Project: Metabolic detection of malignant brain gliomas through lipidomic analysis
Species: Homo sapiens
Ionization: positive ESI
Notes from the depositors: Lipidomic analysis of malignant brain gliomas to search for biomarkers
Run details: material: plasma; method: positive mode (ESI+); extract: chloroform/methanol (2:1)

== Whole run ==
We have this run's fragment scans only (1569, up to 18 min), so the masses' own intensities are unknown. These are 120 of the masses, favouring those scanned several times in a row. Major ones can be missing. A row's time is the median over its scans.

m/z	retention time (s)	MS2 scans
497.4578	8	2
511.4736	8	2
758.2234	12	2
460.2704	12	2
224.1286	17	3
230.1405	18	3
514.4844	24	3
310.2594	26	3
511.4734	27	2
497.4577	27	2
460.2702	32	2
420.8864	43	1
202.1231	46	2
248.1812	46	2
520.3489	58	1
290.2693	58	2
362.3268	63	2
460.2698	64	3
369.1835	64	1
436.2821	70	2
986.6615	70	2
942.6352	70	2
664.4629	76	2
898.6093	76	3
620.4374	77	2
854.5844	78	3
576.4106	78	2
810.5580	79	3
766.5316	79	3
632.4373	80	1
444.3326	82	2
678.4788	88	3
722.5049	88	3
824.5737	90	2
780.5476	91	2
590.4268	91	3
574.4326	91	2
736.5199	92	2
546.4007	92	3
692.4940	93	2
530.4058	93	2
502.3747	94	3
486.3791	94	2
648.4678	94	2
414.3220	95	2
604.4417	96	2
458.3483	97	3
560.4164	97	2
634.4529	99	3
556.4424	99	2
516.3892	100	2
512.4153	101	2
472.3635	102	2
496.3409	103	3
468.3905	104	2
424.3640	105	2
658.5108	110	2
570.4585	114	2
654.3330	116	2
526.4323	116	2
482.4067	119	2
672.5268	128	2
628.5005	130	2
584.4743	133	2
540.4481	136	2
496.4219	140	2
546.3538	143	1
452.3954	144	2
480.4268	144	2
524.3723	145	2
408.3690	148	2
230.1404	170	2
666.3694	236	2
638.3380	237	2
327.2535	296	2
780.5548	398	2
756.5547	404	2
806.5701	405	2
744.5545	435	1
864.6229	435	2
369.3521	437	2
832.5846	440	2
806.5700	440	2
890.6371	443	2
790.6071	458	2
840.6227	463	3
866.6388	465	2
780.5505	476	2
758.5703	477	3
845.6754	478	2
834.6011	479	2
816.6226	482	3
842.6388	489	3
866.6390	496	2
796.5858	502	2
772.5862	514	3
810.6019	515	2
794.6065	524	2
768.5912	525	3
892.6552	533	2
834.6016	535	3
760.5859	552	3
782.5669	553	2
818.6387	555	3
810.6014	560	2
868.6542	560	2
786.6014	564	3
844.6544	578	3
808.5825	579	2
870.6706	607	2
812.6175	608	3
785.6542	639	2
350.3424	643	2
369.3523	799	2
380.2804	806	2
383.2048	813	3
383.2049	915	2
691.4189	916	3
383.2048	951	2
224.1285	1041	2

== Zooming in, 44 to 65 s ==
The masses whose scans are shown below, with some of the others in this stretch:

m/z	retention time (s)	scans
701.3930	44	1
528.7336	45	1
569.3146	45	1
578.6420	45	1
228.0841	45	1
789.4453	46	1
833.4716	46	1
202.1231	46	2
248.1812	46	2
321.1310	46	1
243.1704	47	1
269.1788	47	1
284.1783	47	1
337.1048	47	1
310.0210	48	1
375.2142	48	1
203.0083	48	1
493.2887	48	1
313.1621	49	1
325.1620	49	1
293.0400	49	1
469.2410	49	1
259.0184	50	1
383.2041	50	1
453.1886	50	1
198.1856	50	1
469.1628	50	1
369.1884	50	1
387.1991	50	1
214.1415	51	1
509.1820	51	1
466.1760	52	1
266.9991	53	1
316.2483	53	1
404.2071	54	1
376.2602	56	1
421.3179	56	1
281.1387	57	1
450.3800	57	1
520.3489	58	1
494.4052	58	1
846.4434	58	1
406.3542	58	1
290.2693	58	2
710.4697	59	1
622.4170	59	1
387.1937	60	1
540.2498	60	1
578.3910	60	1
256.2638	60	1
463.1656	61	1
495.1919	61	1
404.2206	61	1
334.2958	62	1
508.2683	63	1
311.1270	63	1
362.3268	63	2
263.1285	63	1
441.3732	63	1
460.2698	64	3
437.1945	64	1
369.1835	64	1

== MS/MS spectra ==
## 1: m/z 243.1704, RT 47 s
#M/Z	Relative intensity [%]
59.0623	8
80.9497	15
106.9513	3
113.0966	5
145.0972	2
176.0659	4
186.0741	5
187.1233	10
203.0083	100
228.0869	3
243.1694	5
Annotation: Best ion formula, uncertain: C12H23N2O3+. This ion alone may not settle the call. Much of the strong signal is not assigned to this ion.

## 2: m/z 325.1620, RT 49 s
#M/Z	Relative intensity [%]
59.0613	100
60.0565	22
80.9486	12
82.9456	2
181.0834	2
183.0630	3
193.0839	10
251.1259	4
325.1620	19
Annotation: By mass alone: 59.0613 C2H7N2+. Ranked ion formulas (unconfirmed): C13H21N6O4+ 0.17.

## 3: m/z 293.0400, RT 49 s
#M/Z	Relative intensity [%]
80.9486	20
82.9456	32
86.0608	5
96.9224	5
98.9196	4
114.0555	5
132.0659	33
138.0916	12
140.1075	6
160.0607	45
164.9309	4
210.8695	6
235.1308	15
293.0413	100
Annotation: By mass alone: 114.0555 C5H8NO2+, 86.0608 C4H8NO+.

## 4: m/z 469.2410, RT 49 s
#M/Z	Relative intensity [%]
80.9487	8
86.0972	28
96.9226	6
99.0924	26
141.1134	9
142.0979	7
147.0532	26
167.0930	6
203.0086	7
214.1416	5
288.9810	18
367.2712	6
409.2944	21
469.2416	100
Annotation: By mass alone: 142.0979 C6H12N3O+, 99.0924 C5H11N2+, 86.0972 C5H12N+.

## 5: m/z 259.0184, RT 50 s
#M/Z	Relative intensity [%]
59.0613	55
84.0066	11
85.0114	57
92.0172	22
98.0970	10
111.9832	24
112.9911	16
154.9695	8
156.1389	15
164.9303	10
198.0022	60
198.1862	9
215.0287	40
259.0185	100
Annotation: Likely formula C7H12N2O3S2 ([M+Na]+, ion C7H12N2NaO3S2+). Estimated probability 0.71.
Chance of each structure for C7H12N2O3S2 [M+Na]+: NC(=O)CSSCC=CCOC(N)=O (in silico): 12%; none of these: 88%
Peak assignments: 59.0613 C2H7N2+; 84.0066 CH3NNaO2+; 85.0114 C4H5S+; 92.0172 C2H6NOS+; 98.0970 C6H12N+; 111.9832 C2H3NNaOS+; 198.0022 C6H9NNaOS2+ (loss of CH3NO2); 215.0287 C6H12N2NaOS2+ (loss of CO2); 259.0185 C7H12N2NaO3S2+ precursor

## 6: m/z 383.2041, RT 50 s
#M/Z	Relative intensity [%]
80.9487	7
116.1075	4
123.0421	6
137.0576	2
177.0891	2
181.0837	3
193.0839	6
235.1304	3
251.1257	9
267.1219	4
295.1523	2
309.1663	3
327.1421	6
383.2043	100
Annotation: Tentatively Tributyl citrate, CCCCOC(=O)CC(O)(CC(=O)OCCCC)C(=O)OCCCC (C18H32O7, [M+Na]+). Estimated probability 0.58.
Chance of each structure for C18H32O7 [M+Na]+: Tributyl citrate, CCCCOC(=O)CC(O)(CC(=O)OCCCC)C(=O)OCCCC: 58%; tris(2-methylpropyl) 2-hydroxypropane-1,2,3-tricarboxylate, CC(C)COC(=O)CC(O)(CC(=O)OCC(C)C)C(=O)OCC(C)C: 9%; dibutyl 2-(1-butylperoxyethenyl)-2-hydroxybutanedioate, C=C(OOCCCC)C(O)(CC(=O)OCCCC)C(=O)OCCCC: 8%; triethyl 3-ethyl-4-hydroxyheptane-2,3,4-tricarboxylate, CCOC(=O)C(CC)C(O)(C(=O)OCC)C(CC)(CC)C(=O)OCC: 3%; none of these: 22%
Peak assignments: 123.0421 C5H8NaO2+; 137.0576 C6H10NaO2+; 177.0891 C9H14NaO2+; 181.0837 C8H14NaO3+; 193.0839 C9H14NaO3+; 251.1257 C12H20NaO4+; 267.1219 C12H20NaO5+; 295.1523 C14H24NaO5+ (loss of C4H8O2); 327.1421 C14H24NaO7+ (loss of C4H8); 383.2043 C18H32NaO7+ precursor

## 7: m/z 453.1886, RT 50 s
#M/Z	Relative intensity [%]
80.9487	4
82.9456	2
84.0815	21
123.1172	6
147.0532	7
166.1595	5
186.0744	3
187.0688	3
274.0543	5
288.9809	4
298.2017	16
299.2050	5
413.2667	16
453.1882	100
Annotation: By mass alone: 166.1595 C11H20N+, 123.1172 C9H15+, 84.0815 C5H10N+.

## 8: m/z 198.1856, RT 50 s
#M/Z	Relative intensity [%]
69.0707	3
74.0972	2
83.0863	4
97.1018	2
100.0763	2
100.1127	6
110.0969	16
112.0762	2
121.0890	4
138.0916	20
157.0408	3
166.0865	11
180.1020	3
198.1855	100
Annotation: Best ion formula, uncertain: C12H24NO+.

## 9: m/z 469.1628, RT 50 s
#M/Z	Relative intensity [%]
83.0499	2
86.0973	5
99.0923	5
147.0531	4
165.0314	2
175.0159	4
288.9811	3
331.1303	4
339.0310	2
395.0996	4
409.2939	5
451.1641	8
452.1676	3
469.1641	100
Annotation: By mass alone: 99.0923 C5H11N2+, 86.0973 C5H12N+, 83.0499 C5H7O+.

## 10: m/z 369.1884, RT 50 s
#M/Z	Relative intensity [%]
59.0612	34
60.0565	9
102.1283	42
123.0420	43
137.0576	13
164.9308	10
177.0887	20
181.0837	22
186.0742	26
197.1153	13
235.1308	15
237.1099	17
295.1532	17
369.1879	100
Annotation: By mass alone: 102.1283 C6H16N+, 59.0612 C2H7N2+. Ranked ion formulas (unconfirmed): C15H25N6O5+ 0.23.

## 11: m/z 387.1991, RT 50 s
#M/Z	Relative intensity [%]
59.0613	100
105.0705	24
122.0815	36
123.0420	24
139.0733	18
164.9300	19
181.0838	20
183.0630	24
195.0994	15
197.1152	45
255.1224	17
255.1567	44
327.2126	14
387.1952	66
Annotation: Mass differences fit C5H8O4 to 255.1567. By mass alone: 122.0815 C4H12NO3+, 105.0705 C8H9+, 59.0613 C2H7N2+. Ranked ion formulas (unconfirmed): C15H27N6O6+ 0.20.

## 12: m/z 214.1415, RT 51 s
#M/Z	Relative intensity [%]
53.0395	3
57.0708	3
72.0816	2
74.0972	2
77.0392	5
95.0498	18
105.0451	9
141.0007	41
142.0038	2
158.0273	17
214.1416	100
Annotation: Ion formula C9H21NNaO3+; adduct and structure open. This ion alone may not settle the call.

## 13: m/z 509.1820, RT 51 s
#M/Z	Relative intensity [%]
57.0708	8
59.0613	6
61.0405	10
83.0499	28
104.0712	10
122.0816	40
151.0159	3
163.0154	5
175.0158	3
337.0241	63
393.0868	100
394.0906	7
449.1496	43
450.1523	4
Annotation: By mass alone: 122.0816 C4H12NO3+, 104.0712 C4H10NO2+, 83.0499 C5H7O+.

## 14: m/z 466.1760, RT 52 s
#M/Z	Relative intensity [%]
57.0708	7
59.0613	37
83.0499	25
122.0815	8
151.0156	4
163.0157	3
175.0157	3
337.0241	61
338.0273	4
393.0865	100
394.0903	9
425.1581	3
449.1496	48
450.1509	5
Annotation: By mass alone: 122.0815 C4H12NO3+, 83.0499 C5H7O+.

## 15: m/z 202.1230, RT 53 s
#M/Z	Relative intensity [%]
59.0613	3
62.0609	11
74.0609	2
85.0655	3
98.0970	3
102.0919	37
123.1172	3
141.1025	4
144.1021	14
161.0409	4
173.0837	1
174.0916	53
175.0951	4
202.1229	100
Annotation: Likely formula C13H15NO ([M+H]+, ion C13H16NO+). Estimated probability 0.75. Likely class: Quinolines and derivatives.
Chance of each structure for C13H15NO [M+H]+: 6-ethoxy-2,4-dimethylquinoline, CCOc1ccc2nc(C)cc(C)c2c1: 46%; none of these: 54%
Peak assignments: 62.0609 C2H8NO+; 85.0655 C5H9O+; 98.0970 C6H12N+; 102.0919 C5H12NO+; 174.0916 C11H12NO+ (loss of C2H4); 202.1229 C13H16NO+ precursor

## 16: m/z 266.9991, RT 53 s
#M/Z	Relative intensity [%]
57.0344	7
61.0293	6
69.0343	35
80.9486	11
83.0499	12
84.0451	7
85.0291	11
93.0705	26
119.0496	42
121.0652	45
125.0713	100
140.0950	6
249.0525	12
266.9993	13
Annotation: By mass alone: 61.0293 C2H5O2+.

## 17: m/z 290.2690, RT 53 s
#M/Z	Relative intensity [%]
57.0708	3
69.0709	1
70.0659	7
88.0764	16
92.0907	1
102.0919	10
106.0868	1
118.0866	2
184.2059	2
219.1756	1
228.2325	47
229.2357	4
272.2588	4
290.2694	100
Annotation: [M+H]+ of C16H35NO3; probably 2-[decyl-[2-(2-hydroxyethoxy)ethyl]amino]ethanol, CCCCCCCCCCN(CCO)CCOCCO or a near isomer. Estimated probability 0.71.
Peak assignments: 57.0708 C4H9+; 70.0659 C4H8N+; 88.0764 C4H10NO+; 102.0919 C5H12NO+; 118.0866 C5H12NO2+; 228.2325 C14H30NO+ (loss of C2H6O2); 290.2694 C16H36NO3+ precursor

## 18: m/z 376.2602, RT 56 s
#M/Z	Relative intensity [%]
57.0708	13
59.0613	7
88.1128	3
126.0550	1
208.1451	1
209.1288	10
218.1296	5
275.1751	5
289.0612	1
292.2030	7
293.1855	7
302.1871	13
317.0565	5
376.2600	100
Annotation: Likely CC(C)(C)C(=O)Nc1cc(NC(=O)C(C)(C)C)cc(NC(=O)C(C)(C)C)c1 (C21H33N3O3, [M+H]+). Estimated probability 0.73.
Chance of each structure for C21H33N3O3 [M+H]+: CC(C)(C)C(=O)Nc1cc(NC(=O)C(C)(C)C)cc(NC(=O)C(C)(C)C)c1: 73%; none of these: 27%
Peak assignments: 57.0708 C4H9+ (*C(C)(C)C); 59.0613 C2H7N2+; 88.1128 C5H14N+; 126.0550 C6H8NO2+; 208.1451 C11H18N3O+; 209.1288 C11H17N2O2+; 218.1296 C12H16N3O+; 292.2030 C16H26N3O2+ (*Nc1cc(NC(=O)C(C)(C)C)cc(NC(=O)C(C)(C)C)c1); 302.1871 C17H24N3O2+ (loss of C4H10O); 376.2600 C21H34N3O3+ precursor

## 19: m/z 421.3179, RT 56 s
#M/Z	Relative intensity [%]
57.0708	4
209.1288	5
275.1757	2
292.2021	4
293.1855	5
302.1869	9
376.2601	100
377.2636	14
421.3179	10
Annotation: Ranked ion formulas (unconfirmed): C23H41N4O3+ 0.33.

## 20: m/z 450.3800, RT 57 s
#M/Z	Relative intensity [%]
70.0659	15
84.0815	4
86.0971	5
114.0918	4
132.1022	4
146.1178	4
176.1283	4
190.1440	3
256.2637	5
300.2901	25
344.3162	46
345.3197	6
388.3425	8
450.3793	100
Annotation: Ion formula C24H52NO6+; adduct and structure open.

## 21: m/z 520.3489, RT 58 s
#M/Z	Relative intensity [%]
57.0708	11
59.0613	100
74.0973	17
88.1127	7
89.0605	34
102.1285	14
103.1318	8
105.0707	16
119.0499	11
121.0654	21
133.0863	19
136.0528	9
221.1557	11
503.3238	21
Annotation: Mass differences fit NH3 to 503.3238. By mass alone: 133.0863 C6H13O3+, 121.0654 C8H9O+, 105.0707 C8H9+, 102.1285 C6H16N+, 89.0605 C4H9O2+, 88.1127 C5H14N+, 74.0973 C4H12N+.

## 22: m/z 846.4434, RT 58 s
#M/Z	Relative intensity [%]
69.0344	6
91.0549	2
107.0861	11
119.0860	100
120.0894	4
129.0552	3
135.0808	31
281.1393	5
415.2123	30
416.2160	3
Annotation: Best ion formula, uncertain: C48H64NO12+. This ion alone may not settle the call. Estimated probability 0.65.
Peak assignments: 69.0344 C4H5O+; 107.0861 C8H11+; 119.0860 C9H11+; 135.0808 C9H11O+; 281.1393 C15H21O5+; 415.2123 C24H31O6+

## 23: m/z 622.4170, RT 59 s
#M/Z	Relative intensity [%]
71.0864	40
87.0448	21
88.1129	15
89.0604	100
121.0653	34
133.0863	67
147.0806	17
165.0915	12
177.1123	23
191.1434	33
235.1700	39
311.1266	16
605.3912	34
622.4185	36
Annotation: Likely formula C31H56O11 ([M+NH4]+, ion C31H60NO11+). Estimated probability 0.88.
Chance of each structure for C31H56O11 [M+NH4]+: CCC(C)(C)c1ccc(OCCOCCOCCOCCOCCOCCOCCOCCOCCOCCO)cc1 (in silico): 15%; none of these: 85%
Peak assignments: 71.0864 C5H11+; 87.0448 C4H7O2+; 89.0604 C4H9O2+; 121.0653 C8H9O+; 133.0863 C6H13O3+; 147.0806 C10H11O+; 165.0915 C10H13O2+; 177.1123 C8H17O4+; 191.1434 C13H19O+; 235.1700 C15H23O2+; 605.3912 C31H57O11+ (loss of NH3); 622.4185 C31H60NO11+ precursor

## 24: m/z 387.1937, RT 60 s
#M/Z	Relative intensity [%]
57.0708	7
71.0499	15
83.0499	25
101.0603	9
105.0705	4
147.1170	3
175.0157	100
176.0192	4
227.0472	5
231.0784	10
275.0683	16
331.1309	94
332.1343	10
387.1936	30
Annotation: Best ion formula, uncertain: C21H27N2O5+. Estimated probability 0.75.
Peak assignments: 57.0708 C4H9+; 71.0499 C4H7O+; 83.0499 C5H7O+; 101.0603 C5H9O2+; 227.0472 C12H7N2O3+; 231.0784 C12H11N2O3+; 275.0683 C13H11N2O5+; 331.1309 C17H19N2O5+ (loss of C4H8); 387.1936 C21H27N2O5+ precursor

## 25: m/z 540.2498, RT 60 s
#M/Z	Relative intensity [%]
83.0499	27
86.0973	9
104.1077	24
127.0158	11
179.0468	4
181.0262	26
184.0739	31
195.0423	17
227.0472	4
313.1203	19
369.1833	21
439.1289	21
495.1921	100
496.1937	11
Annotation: By mass alone: 104.1077 C5H14NO+, 86.0973 C5H12N+, 83.0499 C5H7O+.

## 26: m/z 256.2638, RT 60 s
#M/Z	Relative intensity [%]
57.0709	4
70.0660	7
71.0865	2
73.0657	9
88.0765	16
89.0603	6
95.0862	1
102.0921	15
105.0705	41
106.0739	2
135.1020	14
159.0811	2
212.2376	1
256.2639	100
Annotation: Ion formula C16H34NO+; adduct and structure open.

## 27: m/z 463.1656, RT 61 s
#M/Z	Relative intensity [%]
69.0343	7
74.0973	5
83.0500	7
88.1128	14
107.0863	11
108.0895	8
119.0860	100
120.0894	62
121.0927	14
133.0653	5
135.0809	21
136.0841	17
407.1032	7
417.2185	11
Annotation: Best ion formula, uncertain: C20H33O8P2+. A better scan would help confirm this. Estimated probability 0.73.
Chance of each structure for C20H32O8P2 [M+H]+: COP1(=O)OCC2(CO1)COP(=O)(Oc1ccc(C(C)(C)C)cc1C(C)(C)C)OC2 (in silico): 10%; none of these: 90%
Peak assignments: 69.0343 C4H5O+; 83.0500 C5H7O+; 107.0863 C8H11+; 119.0860 C9H11+; 133.0653 C9H9O+; 135.0809 C9H11O+; 407.1032 C16H25O8P2+ (loss of C4H8)

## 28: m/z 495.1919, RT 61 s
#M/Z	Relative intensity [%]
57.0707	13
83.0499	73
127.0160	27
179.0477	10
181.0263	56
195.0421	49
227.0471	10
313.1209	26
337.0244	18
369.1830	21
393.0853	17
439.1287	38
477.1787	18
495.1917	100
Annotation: By mass alone: 83.0499 C5H7O+, 57.0707 C4H9+.

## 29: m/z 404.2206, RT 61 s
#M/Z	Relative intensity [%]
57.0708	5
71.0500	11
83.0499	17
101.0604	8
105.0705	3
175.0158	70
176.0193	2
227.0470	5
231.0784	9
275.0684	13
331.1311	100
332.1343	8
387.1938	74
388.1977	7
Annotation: Reads as metal adduct ion. Estimated probability 0.57.

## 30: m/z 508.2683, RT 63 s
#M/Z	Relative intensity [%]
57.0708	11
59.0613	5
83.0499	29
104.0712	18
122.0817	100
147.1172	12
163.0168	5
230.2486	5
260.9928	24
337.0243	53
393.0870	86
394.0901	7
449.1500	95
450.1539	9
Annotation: By mass alone: 147.1172 C11H15+, 122.0817 C4H12NO3+, 104.0712 C4H10NO2+, 83.0499 C5H7O+.

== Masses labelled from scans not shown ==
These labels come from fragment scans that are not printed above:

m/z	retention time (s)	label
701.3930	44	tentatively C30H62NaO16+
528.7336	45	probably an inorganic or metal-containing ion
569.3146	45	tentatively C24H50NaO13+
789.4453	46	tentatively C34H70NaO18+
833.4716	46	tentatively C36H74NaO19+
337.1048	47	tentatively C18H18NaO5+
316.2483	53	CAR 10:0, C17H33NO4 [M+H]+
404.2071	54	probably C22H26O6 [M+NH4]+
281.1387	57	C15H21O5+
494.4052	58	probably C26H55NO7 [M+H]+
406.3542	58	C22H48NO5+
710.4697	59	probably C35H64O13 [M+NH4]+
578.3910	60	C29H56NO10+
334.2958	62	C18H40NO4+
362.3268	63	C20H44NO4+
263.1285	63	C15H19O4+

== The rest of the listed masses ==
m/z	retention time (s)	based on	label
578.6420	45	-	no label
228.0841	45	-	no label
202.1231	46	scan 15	probably C13H15NO [M+H]+
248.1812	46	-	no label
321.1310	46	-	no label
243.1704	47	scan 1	tentatively C12H23N2O3+ (the spectrum may be mixed)
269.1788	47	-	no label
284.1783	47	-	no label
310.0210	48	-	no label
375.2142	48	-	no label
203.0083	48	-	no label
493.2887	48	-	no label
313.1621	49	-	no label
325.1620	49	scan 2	no label
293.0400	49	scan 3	no label
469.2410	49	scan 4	no label
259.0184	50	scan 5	probably C7H12N2O3S2 [M+Na]+
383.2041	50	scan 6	tentatively Tributyl citrate, C18H32O7 [M+Na]+, usually a lab contaminant
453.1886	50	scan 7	no label
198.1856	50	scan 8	tentatively C12H24NO+
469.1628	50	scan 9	no label
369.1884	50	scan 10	no label
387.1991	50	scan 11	no label
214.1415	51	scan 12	probably C9H21NNaO3+
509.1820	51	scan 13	no label
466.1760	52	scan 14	no label
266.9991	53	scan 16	no label
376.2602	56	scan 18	likely CC(C)(C)C(=O)Nc1cc(NC(=O)C(C)(C)C)cc(NC(=O)C(C)(C)C)c1, C21H33N3O3 [M+H]+, usually a lab contaminant
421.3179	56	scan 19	no label
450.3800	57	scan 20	probably C24H52NO6+
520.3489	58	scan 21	no label
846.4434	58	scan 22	tentatively C48H64NO12+
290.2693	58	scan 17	likely 2-[decyl-[2-(2-hydroxyethoxy)ethyl]amino]ethanol or an isomer, C16H35NO3 [M+H]+, usually a lab contaminant
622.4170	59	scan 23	probably C31H56O11 [M+NH4]+
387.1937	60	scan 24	tentatively C21H27N2O5+
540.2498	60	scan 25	no label
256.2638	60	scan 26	probably C16H34NO+
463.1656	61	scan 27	tentatively C20H33O8P2+
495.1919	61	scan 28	no label
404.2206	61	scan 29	probably a metal adduct ion
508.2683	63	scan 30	no label
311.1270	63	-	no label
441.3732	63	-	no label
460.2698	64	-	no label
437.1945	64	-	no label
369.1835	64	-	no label